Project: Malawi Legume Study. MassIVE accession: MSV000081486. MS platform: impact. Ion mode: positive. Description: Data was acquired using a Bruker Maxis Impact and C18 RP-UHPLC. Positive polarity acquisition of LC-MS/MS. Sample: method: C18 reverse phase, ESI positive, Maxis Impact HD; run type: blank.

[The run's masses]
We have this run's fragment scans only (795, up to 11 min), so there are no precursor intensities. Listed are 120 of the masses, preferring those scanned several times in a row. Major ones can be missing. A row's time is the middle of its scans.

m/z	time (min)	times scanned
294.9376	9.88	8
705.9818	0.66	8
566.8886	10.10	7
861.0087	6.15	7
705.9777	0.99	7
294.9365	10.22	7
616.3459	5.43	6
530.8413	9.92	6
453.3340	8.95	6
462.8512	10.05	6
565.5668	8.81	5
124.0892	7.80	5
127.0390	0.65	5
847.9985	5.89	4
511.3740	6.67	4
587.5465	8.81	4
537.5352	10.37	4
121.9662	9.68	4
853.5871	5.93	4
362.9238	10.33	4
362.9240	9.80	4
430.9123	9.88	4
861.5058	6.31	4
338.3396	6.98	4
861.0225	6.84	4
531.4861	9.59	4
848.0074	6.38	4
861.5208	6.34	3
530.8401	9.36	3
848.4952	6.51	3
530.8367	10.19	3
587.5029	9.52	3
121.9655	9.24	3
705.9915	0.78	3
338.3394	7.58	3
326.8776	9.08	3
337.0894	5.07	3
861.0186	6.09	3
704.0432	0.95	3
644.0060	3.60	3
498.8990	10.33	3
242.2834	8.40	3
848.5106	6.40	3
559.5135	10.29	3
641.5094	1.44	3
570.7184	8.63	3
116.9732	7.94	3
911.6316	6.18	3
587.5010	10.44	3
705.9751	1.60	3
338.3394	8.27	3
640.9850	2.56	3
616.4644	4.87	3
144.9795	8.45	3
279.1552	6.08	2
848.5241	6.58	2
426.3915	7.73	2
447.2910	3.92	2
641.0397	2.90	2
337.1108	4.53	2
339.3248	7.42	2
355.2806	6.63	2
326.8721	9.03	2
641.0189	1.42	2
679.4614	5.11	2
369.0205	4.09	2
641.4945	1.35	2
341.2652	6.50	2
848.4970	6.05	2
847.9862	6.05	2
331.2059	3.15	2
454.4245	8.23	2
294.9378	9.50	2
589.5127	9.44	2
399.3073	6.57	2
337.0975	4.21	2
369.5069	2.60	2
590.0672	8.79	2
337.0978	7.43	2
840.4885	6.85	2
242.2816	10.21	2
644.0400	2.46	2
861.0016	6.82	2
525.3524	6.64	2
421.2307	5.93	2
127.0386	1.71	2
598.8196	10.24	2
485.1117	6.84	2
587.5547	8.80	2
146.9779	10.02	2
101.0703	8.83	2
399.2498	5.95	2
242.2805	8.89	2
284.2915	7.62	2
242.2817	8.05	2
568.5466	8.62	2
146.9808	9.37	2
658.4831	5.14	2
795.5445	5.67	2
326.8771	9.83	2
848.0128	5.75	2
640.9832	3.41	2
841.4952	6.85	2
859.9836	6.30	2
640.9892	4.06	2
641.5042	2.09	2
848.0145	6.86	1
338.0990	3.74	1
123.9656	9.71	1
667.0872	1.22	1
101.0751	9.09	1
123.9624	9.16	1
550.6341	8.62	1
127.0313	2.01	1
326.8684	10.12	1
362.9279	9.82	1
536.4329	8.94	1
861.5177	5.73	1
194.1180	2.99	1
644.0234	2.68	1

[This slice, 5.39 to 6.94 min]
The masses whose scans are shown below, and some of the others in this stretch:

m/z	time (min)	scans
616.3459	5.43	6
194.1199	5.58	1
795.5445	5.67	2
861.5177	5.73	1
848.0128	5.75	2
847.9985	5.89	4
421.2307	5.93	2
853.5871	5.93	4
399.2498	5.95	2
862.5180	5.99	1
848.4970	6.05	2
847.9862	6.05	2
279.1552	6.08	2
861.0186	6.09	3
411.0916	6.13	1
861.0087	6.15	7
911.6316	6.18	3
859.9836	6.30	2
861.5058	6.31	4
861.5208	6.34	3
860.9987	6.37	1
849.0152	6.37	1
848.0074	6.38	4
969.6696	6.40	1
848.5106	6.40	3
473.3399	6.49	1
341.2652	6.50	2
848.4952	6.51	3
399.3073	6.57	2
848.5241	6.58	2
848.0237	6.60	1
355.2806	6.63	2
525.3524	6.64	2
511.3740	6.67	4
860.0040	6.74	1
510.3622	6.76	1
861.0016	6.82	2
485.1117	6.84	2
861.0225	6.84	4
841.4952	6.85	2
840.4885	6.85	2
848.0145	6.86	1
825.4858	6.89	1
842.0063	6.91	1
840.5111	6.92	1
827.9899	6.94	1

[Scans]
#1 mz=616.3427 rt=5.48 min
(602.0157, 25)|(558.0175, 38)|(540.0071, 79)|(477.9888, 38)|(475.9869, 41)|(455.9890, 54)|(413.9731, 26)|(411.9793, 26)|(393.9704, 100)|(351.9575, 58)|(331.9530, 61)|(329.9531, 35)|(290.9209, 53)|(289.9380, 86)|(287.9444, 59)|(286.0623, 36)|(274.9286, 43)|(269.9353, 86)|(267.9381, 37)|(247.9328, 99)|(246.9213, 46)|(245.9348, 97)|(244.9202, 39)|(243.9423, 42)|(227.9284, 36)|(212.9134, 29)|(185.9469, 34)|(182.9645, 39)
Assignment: Ion formula probably C27H55NO12P+. A better scan would help confirm this. Much of the strong signal is not assigned to this ion.

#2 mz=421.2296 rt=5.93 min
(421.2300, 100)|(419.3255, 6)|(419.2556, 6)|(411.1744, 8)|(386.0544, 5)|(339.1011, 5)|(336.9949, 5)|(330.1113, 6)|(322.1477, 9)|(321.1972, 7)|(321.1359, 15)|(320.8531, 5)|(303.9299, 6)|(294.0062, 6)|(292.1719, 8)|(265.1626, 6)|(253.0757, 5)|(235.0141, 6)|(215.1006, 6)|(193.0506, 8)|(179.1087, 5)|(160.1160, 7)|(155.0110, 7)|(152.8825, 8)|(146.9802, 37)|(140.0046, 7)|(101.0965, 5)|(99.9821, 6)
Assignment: Composition C18H39NaO7P+; not identified further. A better scan would help confirm this.

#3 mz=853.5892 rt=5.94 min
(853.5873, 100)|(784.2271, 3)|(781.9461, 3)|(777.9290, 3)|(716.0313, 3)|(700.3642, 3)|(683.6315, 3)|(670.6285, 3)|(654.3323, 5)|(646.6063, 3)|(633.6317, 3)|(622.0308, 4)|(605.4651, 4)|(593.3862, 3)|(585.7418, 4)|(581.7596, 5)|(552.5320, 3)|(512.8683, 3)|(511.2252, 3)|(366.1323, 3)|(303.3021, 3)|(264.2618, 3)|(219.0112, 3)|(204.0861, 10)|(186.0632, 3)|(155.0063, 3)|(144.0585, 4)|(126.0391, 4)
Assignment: Composition C42H86NaO15+; not identified further. Another ion of the same compound would help confirm this.

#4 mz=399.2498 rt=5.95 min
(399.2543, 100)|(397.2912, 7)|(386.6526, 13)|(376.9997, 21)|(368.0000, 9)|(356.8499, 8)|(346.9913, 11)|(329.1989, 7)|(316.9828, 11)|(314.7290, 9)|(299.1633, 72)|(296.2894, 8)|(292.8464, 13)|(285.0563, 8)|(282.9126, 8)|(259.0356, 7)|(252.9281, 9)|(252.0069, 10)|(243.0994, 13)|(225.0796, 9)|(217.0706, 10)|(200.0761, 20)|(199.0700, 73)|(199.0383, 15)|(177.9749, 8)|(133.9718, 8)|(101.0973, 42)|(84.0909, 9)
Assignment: Ion formula probably C18H40O7P+.

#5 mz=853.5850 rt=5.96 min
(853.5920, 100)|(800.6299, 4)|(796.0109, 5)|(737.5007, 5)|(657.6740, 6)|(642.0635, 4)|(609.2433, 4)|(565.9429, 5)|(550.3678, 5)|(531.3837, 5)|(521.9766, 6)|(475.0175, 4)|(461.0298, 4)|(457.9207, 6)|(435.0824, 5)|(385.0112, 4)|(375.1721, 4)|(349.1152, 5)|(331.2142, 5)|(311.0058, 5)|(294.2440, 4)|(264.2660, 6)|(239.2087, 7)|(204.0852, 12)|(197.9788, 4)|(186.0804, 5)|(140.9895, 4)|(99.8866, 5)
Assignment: Composition C42H86NaO15+; not identified further. Another ion of the same compound would help confirm this.

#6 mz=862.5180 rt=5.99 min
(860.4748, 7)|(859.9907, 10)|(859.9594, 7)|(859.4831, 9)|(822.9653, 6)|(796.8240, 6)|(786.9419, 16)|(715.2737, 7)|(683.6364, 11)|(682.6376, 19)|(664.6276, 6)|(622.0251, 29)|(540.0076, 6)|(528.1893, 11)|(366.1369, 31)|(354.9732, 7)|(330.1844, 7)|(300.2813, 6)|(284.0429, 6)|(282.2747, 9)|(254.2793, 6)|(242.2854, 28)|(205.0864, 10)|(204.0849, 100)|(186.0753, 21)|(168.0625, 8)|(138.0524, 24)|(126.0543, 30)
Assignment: Composition C43H76NO16+; not identified further.

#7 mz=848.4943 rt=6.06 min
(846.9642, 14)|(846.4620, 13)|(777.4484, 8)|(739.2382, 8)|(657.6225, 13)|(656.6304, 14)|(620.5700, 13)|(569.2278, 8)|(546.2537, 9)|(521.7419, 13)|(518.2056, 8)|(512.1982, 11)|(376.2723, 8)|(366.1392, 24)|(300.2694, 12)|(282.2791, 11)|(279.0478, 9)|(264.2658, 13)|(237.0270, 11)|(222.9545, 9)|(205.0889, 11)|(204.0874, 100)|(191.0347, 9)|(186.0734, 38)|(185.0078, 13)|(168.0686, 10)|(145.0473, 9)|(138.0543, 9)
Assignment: Ion formula probably C49H70NO11+.
Assigned peaks: 138.0543 C7H8NO2+; 185.0078 C7H5O6+; 191.0347 C10H7O4+; 204.0874 C8H14NO5+; 282.2791 C18H36NO+; 300.2694 C21H34N+; 366.1392 C14H24NO10+; 376.2723 C19H38NO6+; 518.2056 C26H32NO10+

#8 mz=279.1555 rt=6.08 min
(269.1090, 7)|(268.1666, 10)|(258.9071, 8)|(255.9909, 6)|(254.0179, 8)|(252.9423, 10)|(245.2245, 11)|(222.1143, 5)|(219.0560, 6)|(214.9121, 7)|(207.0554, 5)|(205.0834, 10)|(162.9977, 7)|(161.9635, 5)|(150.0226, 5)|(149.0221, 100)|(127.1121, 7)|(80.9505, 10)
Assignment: Ion formula probably C14H24NaO4+. A better scan would help confirm this.
Assigned peaks: 127.1121 C8H15O+; 149.0221 C6H6NaO3+; 205.0834 C10H14NaO3+

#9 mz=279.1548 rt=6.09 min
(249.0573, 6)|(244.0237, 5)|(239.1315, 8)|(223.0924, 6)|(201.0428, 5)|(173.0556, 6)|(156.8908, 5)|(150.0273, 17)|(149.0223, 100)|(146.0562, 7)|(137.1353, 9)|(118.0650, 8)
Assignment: Ion formula probably C14H24NaO4+. A better scan would help confirm this.

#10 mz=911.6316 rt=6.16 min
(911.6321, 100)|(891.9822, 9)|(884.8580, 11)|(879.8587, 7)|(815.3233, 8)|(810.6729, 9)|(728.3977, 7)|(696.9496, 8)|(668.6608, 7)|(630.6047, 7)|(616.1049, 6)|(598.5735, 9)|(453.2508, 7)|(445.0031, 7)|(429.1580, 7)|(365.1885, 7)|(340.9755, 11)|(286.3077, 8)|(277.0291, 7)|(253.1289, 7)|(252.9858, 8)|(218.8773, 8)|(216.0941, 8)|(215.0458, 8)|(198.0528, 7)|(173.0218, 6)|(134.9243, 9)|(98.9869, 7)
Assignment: Ion formula probably C45H92NaO16+. Another ion of the same compound would help confirm this.

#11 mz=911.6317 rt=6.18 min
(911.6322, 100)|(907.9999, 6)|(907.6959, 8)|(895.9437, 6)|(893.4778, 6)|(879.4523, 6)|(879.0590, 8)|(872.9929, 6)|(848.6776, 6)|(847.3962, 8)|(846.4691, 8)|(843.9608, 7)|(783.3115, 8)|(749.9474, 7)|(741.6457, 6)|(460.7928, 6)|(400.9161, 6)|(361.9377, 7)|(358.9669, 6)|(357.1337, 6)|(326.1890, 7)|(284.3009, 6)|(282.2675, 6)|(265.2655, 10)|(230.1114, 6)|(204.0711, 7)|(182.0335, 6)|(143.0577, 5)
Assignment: Ion formula probably C45H92NaO16+. Another ion of the same compound would help confirm this.

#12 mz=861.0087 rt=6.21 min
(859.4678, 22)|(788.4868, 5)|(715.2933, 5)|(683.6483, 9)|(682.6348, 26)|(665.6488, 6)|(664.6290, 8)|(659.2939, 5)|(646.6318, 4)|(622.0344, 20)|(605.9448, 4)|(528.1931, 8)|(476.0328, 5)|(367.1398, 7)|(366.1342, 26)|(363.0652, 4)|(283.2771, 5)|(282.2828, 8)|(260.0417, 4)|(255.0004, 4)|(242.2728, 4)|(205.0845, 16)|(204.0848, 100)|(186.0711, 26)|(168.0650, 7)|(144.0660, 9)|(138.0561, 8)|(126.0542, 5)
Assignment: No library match. Formula: undetermined. Small ions: 144.0660 C6H10NO3+, 138.0561 C7H8NO2+.

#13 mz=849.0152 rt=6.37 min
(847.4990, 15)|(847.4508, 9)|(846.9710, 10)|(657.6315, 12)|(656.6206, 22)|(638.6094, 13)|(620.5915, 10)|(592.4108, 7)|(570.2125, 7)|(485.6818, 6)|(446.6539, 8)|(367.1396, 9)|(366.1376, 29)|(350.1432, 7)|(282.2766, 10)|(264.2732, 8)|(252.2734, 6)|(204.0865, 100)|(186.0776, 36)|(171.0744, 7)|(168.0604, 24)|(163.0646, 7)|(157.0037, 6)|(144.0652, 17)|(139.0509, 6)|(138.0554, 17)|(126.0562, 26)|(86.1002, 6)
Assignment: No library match. Formula: undetermined. Small ions: 144.0652 C6H10NO3+, 126.0562 C6H8NO2+.

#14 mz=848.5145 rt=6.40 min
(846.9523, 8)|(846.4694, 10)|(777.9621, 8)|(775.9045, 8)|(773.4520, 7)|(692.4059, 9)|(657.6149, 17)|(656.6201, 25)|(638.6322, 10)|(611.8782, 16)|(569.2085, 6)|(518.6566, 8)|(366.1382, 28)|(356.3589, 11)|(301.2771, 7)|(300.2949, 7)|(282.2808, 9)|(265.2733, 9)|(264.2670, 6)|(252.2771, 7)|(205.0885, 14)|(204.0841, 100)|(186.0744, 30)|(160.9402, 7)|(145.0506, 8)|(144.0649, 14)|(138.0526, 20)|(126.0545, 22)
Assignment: Ion formula probably C46H74NO13+. Much of the strong signal is not assigned to this ion.

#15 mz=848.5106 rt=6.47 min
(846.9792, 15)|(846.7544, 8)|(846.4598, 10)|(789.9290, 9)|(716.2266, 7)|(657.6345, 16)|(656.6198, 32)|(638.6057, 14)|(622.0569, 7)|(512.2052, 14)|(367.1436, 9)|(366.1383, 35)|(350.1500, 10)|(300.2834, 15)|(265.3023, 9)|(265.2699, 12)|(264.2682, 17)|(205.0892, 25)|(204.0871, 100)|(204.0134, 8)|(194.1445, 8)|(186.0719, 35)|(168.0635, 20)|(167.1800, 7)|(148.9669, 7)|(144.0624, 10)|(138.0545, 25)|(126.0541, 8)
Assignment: Ion formula probably C46H74NO13+. A better scan would help confirm this.
Assigned peaks: 126.0541 C6H8NO2+; 138.0545 C7H8NO2+; 167.1800 C12H23+; 204.0134 C6H6NO7+; 204.0871 C8H14NO5+; 264.2682 C18H34N+; 366.1383 C14H24NO10+

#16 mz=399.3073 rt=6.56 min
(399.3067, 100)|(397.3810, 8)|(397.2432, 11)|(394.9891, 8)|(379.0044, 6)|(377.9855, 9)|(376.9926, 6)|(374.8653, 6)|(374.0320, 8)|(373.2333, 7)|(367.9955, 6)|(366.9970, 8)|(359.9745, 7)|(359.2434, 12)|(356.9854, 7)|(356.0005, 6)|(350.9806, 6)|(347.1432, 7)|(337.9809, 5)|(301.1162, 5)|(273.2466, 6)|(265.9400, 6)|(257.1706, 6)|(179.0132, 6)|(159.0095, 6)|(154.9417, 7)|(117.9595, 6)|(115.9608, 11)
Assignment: Ion formula probably C21H44NaO5+. Another ion of the same compound would help confirm this.

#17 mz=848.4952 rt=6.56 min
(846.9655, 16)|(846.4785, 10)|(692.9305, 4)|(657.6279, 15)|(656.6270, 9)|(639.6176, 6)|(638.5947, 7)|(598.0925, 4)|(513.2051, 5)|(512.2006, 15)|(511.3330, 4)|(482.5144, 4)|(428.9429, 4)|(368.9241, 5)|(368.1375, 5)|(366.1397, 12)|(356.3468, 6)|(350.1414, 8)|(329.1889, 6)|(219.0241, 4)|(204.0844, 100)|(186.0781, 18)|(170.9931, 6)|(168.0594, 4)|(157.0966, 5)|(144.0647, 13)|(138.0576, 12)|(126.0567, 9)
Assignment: Ion formula probably C49H70NO11+. Much of the strong signal is not assigned to this ion.

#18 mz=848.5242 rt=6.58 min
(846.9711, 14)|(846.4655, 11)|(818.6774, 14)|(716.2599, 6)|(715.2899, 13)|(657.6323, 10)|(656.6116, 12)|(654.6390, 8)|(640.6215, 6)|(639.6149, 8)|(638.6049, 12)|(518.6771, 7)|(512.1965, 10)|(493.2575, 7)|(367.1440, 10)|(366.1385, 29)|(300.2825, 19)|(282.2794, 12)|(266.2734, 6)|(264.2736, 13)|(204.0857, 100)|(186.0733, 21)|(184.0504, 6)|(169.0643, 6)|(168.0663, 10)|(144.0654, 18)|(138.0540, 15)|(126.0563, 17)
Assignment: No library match. Formula: undetermined. Small ions: 144.0654 C6H10NO3+, 126.0563 C6H8NO2+.

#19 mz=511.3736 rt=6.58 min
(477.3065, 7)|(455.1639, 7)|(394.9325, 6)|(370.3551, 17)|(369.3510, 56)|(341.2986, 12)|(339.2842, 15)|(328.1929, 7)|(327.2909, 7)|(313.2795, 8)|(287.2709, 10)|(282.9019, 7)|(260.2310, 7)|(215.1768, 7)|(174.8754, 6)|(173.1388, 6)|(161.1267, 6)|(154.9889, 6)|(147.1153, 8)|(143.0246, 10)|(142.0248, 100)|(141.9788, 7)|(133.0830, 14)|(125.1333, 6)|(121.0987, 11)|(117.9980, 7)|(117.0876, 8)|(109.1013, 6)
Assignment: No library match. Formula: undetermined. Small ions: 173.1388 C7H17N4O+, 125.1333 C9H17+, 109.1013 C8H13+.

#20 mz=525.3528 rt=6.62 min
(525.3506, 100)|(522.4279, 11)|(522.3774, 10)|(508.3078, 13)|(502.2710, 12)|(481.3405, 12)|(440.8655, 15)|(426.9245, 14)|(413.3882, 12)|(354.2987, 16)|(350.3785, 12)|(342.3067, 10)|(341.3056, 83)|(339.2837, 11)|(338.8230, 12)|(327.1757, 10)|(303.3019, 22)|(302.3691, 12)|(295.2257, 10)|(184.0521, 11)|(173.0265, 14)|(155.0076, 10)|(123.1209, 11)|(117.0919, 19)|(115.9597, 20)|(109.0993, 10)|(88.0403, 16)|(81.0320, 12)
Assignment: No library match. Formula: undetermined. Small ions: 117.0919 C6H13O2+, 88.0403 C3H6NO2+.

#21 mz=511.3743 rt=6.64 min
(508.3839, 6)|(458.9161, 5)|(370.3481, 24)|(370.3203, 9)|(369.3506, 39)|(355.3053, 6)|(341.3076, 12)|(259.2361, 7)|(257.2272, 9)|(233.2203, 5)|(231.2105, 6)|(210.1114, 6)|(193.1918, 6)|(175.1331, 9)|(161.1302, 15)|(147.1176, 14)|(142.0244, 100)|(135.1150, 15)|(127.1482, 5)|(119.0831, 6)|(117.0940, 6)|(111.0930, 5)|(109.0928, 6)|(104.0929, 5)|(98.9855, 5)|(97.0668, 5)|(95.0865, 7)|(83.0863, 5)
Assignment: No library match. Formula: undetermined. Small ions: 147.1176 C11H15+, 111.0930 C6H11N2+, 95.0865 C7H11+.

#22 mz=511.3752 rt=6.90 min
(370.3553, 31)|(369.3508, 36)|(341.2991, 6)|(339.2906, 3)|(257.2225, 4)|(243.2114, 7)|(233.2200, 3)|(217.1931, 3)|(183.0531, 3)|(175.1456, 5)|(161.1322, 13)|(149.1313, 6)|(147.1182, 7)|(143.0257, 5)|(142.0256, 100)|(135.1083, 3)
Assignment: [M+H]+ of C29H52NO4P; a weak lead is CC(C)CCCC(C)C1CCC2C3CC=C4CC(OP(=O)(O)OCCN)CCC4(C)C3CCC12C or something close to it. What was isolated is the M+1 isotope of that ion.

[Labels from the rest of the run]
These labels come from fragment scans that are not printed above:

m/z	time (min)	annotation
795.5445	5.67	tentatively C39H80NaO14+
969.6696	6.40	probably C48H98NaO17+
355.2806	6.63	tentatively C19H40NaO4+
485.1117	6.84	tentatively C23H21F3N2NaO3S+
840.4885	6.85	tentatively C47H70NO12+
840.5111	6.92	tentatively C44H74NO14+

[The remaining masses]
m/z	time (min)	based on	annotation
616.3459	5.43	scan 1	tentatively C27H55NO12P+ (the spectrum may be mixed)
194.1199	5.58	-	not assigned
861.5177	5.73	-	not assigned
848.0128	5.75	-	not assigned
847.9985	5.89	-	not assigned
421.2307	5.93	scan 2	probably C18H39NaO7P+
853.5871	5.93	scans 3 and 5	probably C42H86NaO15+
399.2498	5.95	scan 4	tentatively C18H40O7P+
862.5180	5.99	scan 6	probably C43H76NO16+
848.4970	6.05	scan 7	tentatively C49H70NO11+
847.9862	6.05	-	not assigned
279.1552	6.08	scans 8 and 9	tentatively C14H24NaO4+
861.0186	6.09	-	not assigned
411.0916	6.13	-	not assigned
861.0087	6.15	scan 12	not assigned
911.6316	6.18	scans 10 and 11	tentatively C45H92NaO16+
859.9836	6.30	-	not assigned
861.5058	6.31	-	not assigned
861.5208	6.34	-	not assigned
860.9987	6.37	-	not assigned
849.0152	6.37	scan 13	not assigned
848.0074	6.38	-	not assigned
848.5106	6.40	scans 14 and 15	tentatively C46H74NO13+ (the spectrum may be mixed)
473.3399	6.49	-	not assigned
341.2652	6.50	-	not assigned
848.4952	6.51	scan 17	tentatively C49H70NO11+ (the spectrum may be mixed)
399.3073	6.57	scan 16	tentatively C21H44NaO5+
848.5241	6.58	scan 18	not assigned
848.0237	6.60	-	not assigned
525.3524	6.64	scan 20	not assigned
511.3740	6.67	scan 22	perhaps an isotope peak of C29H53NO4P+
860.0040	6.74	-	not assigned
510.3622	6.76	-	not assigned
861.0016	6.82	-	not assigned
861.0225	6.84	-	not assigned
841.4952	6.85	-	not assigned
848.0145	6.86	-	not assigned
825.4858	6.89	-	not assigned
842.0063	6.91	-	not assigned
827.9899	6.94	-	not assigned